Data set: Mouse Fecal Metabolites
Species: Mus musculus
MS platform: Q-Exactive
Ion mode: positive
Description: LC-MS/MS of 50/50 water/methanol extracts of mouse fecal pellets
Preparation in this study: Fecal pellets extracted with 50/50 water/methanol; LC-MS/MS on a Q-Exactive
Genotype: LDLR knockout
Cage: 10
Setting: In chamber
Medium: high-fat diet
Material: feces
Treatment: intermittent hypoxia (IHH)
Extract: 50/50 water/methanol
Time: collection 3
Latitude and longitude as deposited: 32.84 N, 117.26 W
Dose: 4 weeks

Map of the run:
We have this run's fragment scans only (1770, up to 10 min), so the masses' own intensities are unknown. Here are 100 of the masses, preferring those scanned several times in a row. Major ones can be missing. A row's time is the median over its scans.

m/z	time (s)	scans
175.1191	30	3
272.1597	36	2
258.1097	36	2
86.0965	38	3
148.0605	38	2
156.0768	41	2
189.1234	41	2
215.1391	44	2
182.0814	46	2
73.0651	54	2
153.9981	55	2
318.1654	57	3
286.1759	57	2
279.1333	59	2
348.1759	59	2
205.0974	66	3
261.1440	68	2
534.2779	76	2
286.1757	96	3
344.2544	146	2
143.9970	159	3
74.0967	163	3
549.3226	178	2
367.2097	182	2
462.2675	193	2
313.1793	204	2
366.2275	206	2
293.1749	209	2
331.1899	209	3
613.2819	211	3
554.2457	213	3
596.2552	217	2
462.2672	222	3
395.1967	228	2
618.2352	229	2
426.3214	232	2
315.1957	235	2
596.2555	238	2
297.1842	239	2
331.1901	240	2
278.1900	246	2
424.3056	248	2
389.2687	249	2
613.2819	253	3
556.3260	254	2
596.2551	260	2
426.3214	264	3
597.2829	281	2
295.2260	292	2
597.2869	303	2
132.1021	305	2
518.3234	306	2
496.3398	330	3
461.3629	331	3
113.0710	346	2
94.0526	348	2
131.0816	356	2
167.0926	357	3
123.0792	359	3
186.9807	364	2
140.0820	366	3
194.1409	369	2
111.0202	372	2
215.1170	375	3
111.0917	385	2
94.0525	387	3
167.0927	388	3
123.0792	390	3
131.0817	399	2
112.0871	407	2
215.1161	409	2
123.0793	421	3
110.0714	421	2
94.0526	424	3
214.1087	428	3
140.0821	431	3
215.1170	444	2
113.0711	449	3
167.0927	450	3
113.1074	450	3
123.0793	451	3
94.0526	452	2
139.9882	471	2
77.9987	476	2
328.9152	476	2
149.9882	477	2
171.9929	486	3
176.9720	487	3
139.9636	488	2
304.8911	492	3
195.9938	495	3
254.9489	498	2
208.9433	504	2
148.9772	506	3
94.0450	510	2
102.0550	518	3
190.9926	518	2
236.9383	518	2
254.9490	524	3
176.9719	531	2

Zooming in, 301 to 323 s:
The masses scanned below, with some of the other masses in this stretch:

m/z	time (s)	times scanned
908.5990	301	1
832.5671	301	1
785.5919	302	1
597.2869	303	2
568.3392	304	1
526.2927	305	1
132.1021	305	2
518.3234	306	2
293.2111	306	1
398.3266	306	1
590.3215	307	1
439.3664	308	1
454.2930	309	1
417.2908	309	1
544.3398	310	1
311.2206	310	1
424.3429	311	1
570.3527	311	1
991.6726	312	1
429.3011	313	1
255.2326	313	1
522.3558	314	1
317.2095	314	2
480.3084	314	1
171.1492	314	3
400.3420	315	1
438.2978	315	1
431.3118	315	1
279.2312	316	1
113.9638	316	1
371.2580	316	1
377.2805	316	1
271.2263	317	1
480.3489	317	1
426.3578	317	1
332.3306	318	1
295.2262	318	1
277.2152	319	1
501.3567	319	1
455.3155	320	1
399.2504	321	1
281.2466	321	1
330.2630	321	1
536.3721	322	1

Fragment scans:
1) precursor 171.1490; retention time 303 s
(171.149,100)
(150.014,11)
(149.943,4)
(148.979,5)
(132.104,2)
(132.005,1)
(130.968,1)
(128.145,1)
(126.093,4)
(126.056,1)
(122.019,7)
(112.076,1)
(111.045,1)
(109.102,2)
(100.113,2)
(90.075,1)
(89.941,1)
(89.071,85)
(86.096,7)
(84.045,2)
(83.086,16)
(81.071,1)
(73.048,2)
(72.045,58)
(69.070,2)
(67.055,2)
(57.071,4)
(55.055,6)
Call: [M+H]+ of C9H18N2O; best candidate, uncertain: 3-Cyclohexyl-1,1-dimethylurea, CN(C)C(=O)NC1CCCCC1. Confidence 0.62.
Possible structures for C9H18N2O [M+H]+ (probability): 3-Cyclohexyl-1,1-dimethylurea, CN(C)C(=O)NC1CCCCC1, p=62%; none of these, p=38%
Peaks: m/z 55.055 C4H7+ loss of C5H12N2O; m/z 57.071 C4H9+ loss of C5H10N2O; m/z 72.045 C3H6NO+ loss of C6H13N; m/z 83.086 C6H11+ loss of C3H8N2O; m/z 86.096 C5H12N+ loss of C4H7NO; m/z 89.071 C3H9N2O+ loss of C6H10; m/z 171.149 precursor

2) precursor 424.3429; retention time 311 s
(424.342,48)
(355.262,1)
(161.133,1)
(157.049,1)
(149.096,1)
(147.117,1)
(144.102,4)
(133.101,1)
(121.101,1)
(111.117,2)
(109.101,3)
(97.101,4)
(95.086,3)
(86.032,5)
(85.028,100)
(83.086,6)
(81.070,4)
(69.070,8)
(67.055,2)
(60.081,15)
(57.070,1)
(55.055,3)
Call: Ion formula C25H46NO4+; adduct and structure open. Confidence 1.00. Likely class: Fatty Acyls.
Peaks: m/z 60.081 C3H10N+; m/z 69.070 C5H9+; m/z 81.070 C6H9+; m/z 83.086 C6H11+; m/z 85.028 C4H5O2+; m/z 424.342 precursor

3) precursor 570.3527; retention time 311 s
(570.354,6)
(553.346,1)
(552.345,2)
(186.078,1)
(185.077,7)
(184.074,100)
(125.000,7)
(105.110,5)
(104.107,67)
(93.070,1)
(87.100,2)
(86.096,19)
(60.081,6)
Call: Level 3: LPC 22:5 | C30H52NO7P | [M+H]+.
Peaks: m/z 60.081 C3H10N+; m/z 86.096 C5H12N+; m/z 104.107 C5H14NO+; m/z 125.000 C2H6O4P+; m/z 184.074 C5H15NO4P+; m/z 570.354 precursor

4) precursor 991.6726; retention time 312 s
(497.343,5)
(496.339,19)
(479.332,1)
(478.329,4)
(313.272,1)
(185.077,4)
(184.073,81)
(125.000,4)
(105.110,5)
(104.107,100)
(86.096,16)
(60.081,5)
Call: Ion formula C48H101N2O14P2+; adduct and structure open. Confidence 0.98.
Peaks: m/z 60.081 C3H10N+; m/z 86.096 C5H12N+; m/z 104.107 C5H14NO+; m/z 125.000 C2H6O4P+; m/z 184.073 C5H15NO4P+

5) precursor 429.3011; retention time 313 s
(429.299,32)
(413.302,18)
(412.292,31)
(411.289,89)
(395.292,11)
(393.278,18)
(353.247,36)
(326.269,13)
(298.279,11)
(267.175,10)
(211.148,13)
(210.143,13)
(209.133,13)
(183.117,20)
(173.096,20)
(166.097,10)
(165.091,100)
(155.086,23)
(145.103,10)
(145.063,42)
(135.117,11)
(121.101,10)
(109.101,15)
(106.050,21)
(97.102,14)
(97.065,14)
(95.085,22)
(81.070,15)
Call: Tentative composition C27H41O4+. Confidence 0.74.
Peaks: m/z 81.070 C6H9+; m/z 95.085 C7H11+; m/z 97.065 C6H9O+; m/z 97.102 C7H13+; m/z 109.101 C8H13+; m/z 121.101 C9H13+; m/z 135.117 C10H15+; m/z 155.086 C12H11+; m/z 165.091 C10H13O2+; m/z 173.096 C12H13O+; m/z 183.117 C14H15+; m/z 209.133 C16H17+; m/z 211.148 C16H19+; m/z 267.175 C19H23O+ loss of C8H18O3; m/z 353.247 C24H33O2+ loss of C3H8O2; m/z 393.278 C27H37O2+ loss of 2 H2O; m/z 411.289 C27H39O3+ loss of H2O; m/z 429.299 precursor

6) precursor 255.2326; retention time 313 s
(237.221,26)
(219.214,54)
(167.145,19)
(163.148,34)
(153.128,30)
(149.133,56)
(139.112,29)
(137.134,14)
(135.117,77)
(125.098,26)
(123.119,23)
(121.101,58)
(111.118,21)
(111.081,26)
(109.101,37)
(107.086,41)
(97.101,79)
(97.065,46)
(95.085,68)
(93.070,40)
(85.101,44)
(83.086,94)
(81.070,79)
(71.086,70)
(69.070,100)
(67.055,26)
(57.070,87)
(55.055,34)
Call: Ion formula C16H31O2+; adduct and structure open. Confidence 1.00.
Peaks: m/z 55.055 C4H7+; m/z 57.070 C4H9+ loss of C12H22O2; m/z 67.055 C5H7+ loss of C11H24O2; m/z 69.070 C5H9+ loss of C11H22O2; m/z 71.086 C5H11+ loss of C11H20O2; m/z 81.070 C6H9+ loss of C10H22O2; m/z 83.086 C6H11+ loss of C10H20O2; m/z 85.101 C6H13+ loss of C10H18O2; m/z 93.070 C7H9+; m/z 95.085 C7H11+ loss of C9H20O2; m/z 97.065 C6H9O+ loss of C10H22O; m/z 97.101 C7H13+ loss of C9H18O2; m/z 107.086 C8H11+; m/z 109.101 C8H13+ loss of C8H18O2; m/z 111.081 C7H11O+ loss of C9H20O; m/z 121.101 C9H13+; m/z 135.117 C10H15+; m/z 139.112 C9H15O+ loss of C7H16O; m/z 153.128 C10H17O+ loss of C6H14O; m/z 237.221 C16H29O+ loss of H2O

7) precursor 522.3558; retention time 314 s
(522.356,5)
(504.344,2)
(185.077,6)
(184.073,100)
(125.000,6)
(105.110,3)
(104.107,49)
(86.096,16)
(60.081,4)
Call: Lipid: LPC 18:1 (C26H52NO7P, [M+H]+). The chain is known only by its carbons and double bonds.
Peaks: m/z 86.096 C5H12N+; m/z 104.107 C5H14NO+; m/z 125.000 C2H6O4P+; m/z 184.073 C5H15NO4P+; m/z 522.356 precursor

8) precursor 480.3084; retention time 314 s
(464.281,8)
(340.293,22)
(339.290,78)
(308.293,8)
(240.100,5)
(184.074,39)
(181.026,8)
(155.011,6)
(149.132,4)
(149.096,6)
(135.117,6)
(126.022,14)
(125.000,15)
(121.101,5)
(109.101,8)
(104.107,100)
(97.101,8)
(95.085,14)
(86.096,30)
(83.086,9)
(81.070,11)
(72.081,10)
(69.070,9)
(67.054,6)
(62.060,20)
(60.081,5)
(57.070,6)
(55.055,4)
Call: Ion formula C23H47NO7P+; adduct and structure open. Confidence 0.99.
Peaks: m/z 55.055 C4H7+; m/z 57.070 C4H9+; m/z 60.081 C3H10N+; m/z 62.060 C2H8NO+; m/z 67.054 C5H7+; m/z 69.070 C5H9+; m/z 72.081 C4H10N+; m/z 81.070 C6H9+; m/z 83.086 C6H11+; m/z 86.096 C5H12N+; m/z 95.085 C7H11+; m/z 97.101 C7H13+; m/z 104.107 C5H14NO+; m/z 109.101 C8H13+; m/z 121.101 C9H13+; m/z 125.000 C2H6O4P+; m/z 135.117 C10H15+; m/z 149.096 C10H13O+; m/z 149.132 C11H17+; m/z 155.011 C3H8O5P+; m/z 181.026 C5H10O5P+; m/z 184.074 C5H15NO4P+; m/z 240.100 C8H19NO5P+; m/z 308.293 C20H38NO+ loss of C3H9O6P; m/z 339.290 C21H39O3+ loss of C2H8NO4P

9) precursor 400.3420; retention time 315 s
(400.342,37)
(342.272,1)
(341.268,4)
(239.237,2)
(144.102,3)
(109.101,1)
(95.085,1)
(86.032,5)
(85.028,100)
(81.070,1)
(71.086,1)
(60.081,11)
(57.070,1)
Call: Ion formula C23H46NO4+; adduct and structure open. Confidence 1.00.
Peaks: m/z 60.081 C3H10N+; m/z 85.028 C4H5O2+; m/z 341.268 C20H37O4+ loss of C3H9N; m/z 400.342 precursor

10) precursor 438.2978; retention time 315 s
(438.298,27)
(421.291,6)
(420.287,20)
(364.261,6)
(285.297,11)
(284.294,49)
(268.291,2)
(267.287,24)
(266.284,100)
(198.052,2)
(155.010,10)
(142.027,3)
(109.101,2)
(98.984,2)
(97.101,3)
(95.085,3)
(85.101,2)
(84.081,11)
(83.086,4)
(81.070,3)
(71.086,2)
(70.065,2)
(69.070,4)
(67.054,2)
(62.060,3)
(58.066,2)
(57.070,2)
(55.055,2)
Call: Level 3: C21H44NO6P | [M+H]+ | LPE O-16:1 or isomer.
Peaks: m/z 81.070 C6H9+; m/z 83.086 C6H11+; m/z 84.081 C5H10N+; m/z 85.101 C6H13+; m/z 95.085 C7H11+; m/z 97.101 C7H13+; m/z 98.984 H4O4P+; m/z 142.027 C2H9NO4P+; m/z 155.010 C3H8O5P+; m/z 198.052 C5H13NO5P+; m/z 266.284 C18H36N+ loss of C3H9O6P; m/z 284.294 C18H38NO+ loss of C3H7O5P; m/z 364.261 C18H39NO4P+ loss of C3H6O2; m/z 420.287 C21H43NO5P+ loss of H2O; m/z 438.298 precursor

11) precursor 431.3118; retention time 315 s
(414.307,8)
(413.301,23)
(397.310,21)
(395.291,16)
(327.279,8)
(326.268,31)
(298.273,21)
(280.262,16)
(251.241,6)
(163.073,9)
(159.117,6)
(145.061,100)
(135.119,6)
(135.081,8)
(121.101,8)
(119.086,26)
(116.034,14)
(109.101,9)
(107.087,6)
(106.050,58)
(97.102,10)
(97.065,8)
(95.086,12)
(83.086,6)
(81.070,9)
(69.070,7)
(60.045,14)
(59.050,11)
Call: C22H43N2O6+; most likely C22H42N2O6 as [M+H]+. No structure assigned. Confidence 0.99.
Possible structures for C22H42N2O6 [M+H]+ (probability): N-3-hydroxy-13-methyl-hexadecanoyl glycyl-serine, CC(C)CCCCCCCCCCCC(O)CC(=O)NCC(=O)NC(CO)C(=O)O, p=17%; CCCCCCCCCCCCCCC(O)CC(=O)NCC(=O)NC(CO)C(=O)O (in silico), p=3%; none of these, p=80%
Peaks: m/z 59.050 C3H7O+; m/z 60.045 C2H6NO+; m/z 69.070 C5H9+; m/z 81.070 C6H9+; m/z 83.086 C6H11+; m/z 95.086 C7H11+; m/z 97.065 C6H9O+; m/z 97.102 C7H13+; m/z 106.050 C3H8NO3+; m/z 109.101 C8H13+; m/z 116.034 C4H6NO3+; m/z 119.086 C9H11+; m/z 121.101 C9H13+; m/z 135.081 C9H11O+; m/z 145.061 C5H9N2O3+; m/z 159.117 C12H15+; m/z 280.262 C18H34NO+ loss of C4H9NO5; m/z 298.273 C18H36NO2+ loss of C4H7NO4; m/z 326.268 C19H36NO3+ loss of C3H7NO3; m/z 395.291 C22H39N2O4+ loss of 2 H2O; m/z 413.301 C22H41N2O5+ loss of H2O

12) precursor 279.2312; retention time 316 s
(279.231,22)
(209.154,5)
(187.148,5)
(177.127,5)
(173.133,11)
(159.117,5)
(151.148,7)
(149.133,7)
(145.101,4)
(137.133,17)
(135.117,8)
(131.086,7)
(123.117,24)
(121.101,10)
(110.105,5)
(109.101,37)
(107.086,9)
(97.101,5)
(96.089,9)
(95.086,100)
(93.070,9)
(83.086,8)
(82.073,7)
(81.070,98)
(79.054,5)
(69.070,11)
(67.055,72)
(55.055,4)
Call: Ion formula C18H31O2+; adduct and structure open. Confidence 1.00.
Peaks: m/z 55.055 C4H7+; m/z 67.055 C5H7+; m/z 69.070 C5H9+; m/z 79.054 C6H7+; m/z 81.070 C6H9+ loss of C12H22O2; m/z 83.086 C6H11+ loss of C12H20O2; m/z 93.070 C7H9+ loss of C11H22O2; m/z 95.086 C7H11+ loss of C11H20O2; m/z 97.101 C7H13+ loss of C11H18O2; m/z 107.086 C8H11+ loss of C10H20O2; m/z 109.101 C8H13+ loss of C10H18O2; m/z 121.101 C9H13+ loss of C9H18O2; m/z 123.117 C9H15+ loss of C9H16O2; m/z 131.086 C10H11+; m/z 135.117 C10H15+ loss of C8H16O2; m/z 137.133 C10H17+ loss of C8H14O2; m/z 145.101 C11H13+; m/z 149.133 C11H17+ loss of C7H14O2; m/z 151.148 C11H19+ loss of C7H12O2; m/z 177.127 C12H17O+ loss of C6H14O; m/z 209.154 C13H21O2+ loss of C5H10; m/z 279.231 precursor

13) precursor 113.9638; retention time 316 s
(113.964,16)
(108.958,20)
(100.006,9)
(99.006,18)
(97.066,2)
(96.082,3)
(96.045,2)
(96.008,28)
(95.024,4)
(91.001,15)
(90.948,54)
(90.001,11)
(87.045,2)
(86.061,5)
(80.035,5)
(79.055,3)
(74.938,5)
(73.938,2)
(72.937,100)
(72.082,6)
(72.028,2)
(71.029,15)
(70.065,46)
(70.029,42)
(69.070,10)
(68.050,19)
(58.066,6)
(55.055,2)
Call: Reads as iron adduct ion (FeC2H4NO+). Confidence 0.97.

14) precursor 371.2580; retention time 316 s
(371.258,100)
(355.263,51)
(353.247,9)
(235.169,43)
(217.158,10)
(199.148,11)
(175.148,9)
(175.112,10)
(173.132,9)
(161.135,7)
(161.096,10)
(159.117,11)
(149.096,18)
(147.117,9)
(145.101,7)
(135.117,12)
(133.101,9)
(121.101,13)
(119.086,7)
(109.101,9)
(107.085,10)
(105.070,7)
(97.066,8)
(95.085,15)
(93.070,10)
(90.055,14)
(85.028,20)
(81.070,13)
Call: Ion formula C24H35O3+; adduct and structure open. Confidence 1.00.
Peaks: m/z 81.070 C6H9+; m/z 85.028 C4H5O2+; m/z 93.070 C7H9+; m/z 95.085 C7H11+; m/z 97.066 C6H9O+; m/z 105.070 C8H9+; m/z 107.085 C8H11+; m/z 109.101 C8H13+; m/z 119.086 C9H11+; m/z 121.101 C9H13+; m/z 133.101 C10H13+; m/z 135.117 C10H15+; m/z 145.101 C11H13+; m/z 147.117 C11H15+; m/z 149.096 C10H13O+; m/z 159.117 C12H15+; m/z 161.096 C11H13O+; m/z 173.132 C13H17+ loss of C11H18O3; m/z 175.112 C12H15O+ loss of C12H20O2; m/z 175.148 C13H19+ loss of C11H16O3; m/z 199.148 C15H19+ loss of C9H16O3; m/z 217.158 C15H21O+ loss of C9H14O2; m/z 235.169 C15H23O2+ loss of C9H12O; m/z 353.247 C24H33O2+ loss of H2O; m/z 371.258 precursor

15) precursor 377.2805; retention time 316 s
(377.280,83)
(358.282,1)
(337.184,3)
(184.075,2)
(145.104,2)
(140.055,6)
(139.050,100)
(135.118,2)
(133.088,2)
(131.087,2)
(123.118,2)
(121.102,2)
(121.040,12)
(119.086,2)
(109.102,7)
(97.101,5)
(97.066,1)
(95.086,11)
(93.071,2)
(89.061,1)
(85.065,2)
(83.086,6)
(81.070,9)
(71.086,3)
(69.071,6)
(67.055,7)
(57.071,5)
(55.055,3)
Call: C22H37N2O3+; most likely C22H36N2O3 as [M+H]+. No structure assigned. Confidence 0.80.
Possible structures for C22H36N2O3 [M+H]+ (probability): tert-butyl 2-(dodecanoylamino)pyridine-3-carboxylate, CCCCCCCCCCCC(=O)Nc1ncccc1C(=O)OC(C)(C)C, p=20%; N-(4-nitrophenyl)hexadecanamide, CCCCCCCCCCCCCCCC(=O)Nc1ccc([N+](=O)[O-])cc1, p=9%; ethyl 6-(tetradecanoylamino)pyridine-3-carboxylate, CCCCCCCCCCCCCC(=O)Nc1ccc(C(=O)OCC)cn1, p=3%; none of these, p=68%
Peaks: m/z 57.071 C4H9+; m/z 67.055 C5H7+; m/z 69.071 C5H9+; m/z 81.070 C6H9+; m/z 83.086 C6H11+; m/z 95.086 C7H11+; m/z 97.101 C7H13+; m/z 109.102 C8H13+; m/z 121.040 C6H5N2O+; m/z 139.050 C6H7N2O2+; m/z 377.280 precursor

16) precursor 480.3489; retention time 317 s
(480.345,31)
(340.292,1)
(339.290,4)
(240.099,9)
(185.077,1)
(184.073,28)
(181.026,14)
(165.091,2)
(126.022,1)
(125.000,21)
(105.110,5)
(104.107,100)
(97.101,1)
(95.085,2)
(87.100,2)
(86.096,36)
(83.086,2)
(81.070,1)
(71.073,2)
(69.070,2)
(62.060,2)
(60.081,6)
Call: By mass alone: 104.107 C5H14NO+, 86.096 C5H12N+, 60.081 C3H10N+.

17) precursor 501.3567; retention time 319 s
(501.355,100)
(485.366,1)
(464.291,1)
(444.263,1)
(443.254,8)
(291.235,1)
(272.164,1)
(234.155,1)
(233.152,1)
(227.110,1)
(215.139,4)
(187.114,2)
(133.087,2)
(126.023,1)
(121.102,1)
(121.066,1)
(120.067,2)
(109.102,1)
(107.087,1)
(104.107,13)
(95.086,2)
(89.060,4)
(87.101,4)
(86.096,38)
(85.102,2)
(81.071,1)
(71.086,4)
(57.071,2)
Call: By mass alone: 104.107 C5H14NO+, 95.086 C7H11+, 89.060 C4H9O2+, 86.096 C5H12N+, 85.102 C6H13+, 71.086 C5H11+, 57.071 C4H9+.

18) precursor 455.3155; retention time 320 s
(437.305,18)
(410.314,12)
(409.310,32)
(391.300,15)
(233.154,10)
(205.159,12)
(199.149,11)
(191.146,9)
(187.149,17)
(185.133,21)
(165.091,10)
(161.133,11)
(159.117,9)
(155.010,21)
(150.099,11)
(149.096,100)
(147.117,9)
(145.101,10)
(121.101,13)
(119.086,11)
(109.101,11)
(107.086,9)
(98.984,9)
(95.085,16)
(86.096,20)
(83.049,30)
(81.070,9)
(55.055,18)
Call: Neutral losses: H2O to 437.305, CH2O2 to 409.310, CH2O2 + H2O to 391.300. By mass alone: 161.133 C12H17+, 159.117 C12H15+, 147.117 C11H15+, 145.101 C11H13+, 121.101 C9H13+, 119.086 C9H11+, 109.101 C8H13+, 107.086 C8H11+, 95.085 C7H11+, 86.096 C5H12N+, 81.070 C6H9+, 55.055 C4H7+.

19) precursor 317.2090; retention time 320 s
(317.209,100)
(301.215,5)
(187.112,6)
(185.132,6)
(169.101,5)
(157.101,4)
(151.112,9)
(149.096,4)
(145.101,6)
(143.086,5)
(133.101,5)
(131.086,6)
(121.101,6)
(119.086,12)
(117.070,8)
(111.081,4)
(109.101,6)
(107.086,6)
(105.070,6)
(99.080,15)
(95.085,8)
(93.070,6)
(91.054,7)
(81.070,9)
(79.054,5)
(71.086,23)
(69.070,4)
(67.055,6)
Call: C18H30NaO3+; most likely C18H30O3 as [M+Na]+. No structure assigned. Confidence 0.75.
Peaks: m/z 67.055 C5H7+; m/z 69.070 C5H9+; m/z 71.086 C5H11+; m/z 79.054 C6H7+; m/z 81.070 C6H9+; m/z 91.054 C7H7+; m/z 93.070 C7H9+; m/z 95.085 C7H11+; m/z 99.080 C6H11O+; m/z 105.070 C8H9+; m/z 107.086 C8H11+; m/z 109.101 C8H13+; m/z 111.081 C7H11O+; m/z 117.070 C9H9+; m/z 119.086 C9H11+ loss of C9H19NaO3; m/z 121.101 C9H13+ loss of C9H17NaO3; m/z 131.086 C10H11+; m/z 133.101 C10H13+ loss of C8H17NaO3; m/z 143.086 C11H11+; m/z 145.101 C11H13+; m/z 149.096 C10H13O+ loss of C8H17NaO2; m/z 151.112 C10H15O+ loss of C8H15NaO2; m/z 157.101 C12H13+; m/z 169.101 C13H13+; m/z 317.209 precursor

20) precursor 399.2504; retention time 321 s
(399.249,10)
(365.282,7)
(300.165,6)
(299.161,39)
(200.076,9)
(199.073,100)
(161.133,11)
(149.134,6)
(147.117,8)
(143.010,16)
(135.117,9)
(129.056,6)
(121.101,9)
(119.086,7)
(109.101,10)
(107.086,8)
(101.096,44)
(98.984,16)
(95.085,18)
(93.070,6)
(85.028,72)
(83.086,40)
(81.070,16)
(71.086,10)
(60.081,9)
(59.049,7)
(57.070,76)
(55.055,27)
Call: [M+H]+ of C18H39O7P, probably Tri(butoxyethyl)phosphate, CCCCOCCOP(=O)(OCCOCCCC)OCCOCCCC. Confidence 0.85.
Possible structures for C18H39O7P [M+H]+ (probability): Tri(butoxyethyl)phosphate, CCCCOCCOP(=O)(OCCOCCCC)OCCOCCCC, p=85%; none of these, p=15%
Peaks: m/z 55.055 C4H7+; m/z 57.070 C4H9+ (*CCCC); m/z 59.049 C3H7O+; m/z 71.086 C5H11+; m/z 81.070 C6H9+; m/z 83.086 C6H11+; m/z 85.028 C4H5O2+; m/z 93.070 C7H9+; m/z 95.085 C7H11+; m/z 98.984 H4O4P+; m/z 101.096 C6H13O+ (*CCOCCCC); m/z 107.086 C8H11+; m/z 109.101 C8H13+; m/z 119.086 C9H11+; m/z 121.101 C9H13+; m/z 135.117 C10H15+; m/z 143.010 C2H8O5P+; m/z 147.117 C11H15+; m/z 161.133 C12H17+; m/z 199.073 C6H16O5P+; m/z 299.161 C12H28O6P+ (*OP(=O)(OCCOCCCC)OCCOCCCC); m/z 399.249 precursor

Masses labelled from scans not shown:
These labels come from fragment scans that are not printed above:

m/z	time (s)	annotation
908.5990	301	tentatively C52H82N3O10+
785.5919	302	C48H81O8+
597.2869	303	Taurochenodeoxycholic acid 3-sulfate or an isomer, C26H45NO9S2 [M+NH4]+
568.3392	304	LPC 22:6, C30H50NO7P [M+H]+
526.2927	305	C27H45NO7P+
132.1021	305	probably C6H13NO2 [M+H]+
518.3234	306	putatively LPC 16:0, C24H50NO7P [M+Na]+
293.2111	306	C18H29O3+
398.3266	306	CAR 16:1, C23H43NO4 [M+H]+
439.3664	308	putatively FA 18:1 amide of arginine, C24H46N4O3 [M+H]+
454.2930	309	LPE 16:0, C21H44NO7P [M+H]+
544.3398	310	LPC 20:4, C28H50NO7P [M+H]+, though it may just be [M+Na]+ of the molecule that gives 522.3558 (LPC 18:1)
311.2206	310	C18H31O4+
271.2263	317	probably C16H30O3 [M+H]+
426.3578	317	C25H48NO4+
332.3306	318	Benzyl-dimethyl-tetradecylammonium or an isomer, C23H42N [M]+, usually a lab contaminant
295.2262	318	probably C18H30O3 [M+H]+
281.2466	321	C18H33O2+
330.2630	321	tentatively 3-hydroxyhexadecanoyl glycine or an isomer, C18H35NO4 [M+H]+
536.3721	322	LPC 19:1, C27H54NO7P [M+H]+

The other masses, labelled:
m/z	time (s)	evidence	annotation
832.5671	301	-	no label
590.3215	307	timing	probably [M+Na]+ of the molecule that gives 568.3392 (LPC 22:6)
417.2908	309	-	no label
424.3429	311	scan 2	C25H46NO4+
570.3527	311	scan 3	LPC 22:5, C30H52NO7P [M+H]+
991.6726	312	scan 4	C48H101N2O14P2+
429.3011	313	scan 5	tentatively C27H41O4+
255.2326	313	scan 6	C16H31O2+
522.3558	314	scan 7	LPC 18:1, C26H52NO7P [M+H]+
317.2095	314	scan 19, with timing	probably [M+Na]+ of the molecule that gives 295.2262 (C18H30O3)
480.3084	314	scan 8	C23H47NO7P+
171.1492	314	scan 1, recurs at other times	tentatively 3-Cyclohexyl-1,1-dimethylurea, C9H18N2O [M+H]+ (perhaps background, or a peak's tail)
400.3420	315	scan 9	C23H46NO4+
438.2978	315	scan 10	tentatively LPE O-16:1 or an isomer, C21H44NO6P [M+H]+
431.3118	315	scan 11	probably C22H42N2O6 [M+H]+
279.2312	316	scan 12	C18H31O2+
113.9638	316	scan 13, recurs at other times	probably an iron adduct ion (perhaps background, or a peak's tail)
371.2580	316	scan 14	C24H35O3+
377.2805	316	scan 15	probably C22H36N2O3 [M+H]+
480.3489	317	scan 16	no label
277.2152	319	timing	probably [M+H-H2O]+ of the molecule that gives 295.2262 (C18H30O3)
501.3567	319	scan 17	no label
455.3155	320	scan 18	no label
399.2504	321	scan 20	likely Tri(butoxyethyl)phosphate, C18H39O7P [M+H]+, usually a lab contaminant

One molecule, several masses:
- At 304 s, 2 masses probably come from one molecule, LPC 22:6 (C30H50NO7P): 568.3392 [M+H]+ and 590.3215 [M+Na]+.
- At 318 s, 3 masses probably come from one molecule, C18H30O3: 295.2262 [M+H]+, 317.2095 [M+Na]+ and 277.2152 [M+H-H2O]+.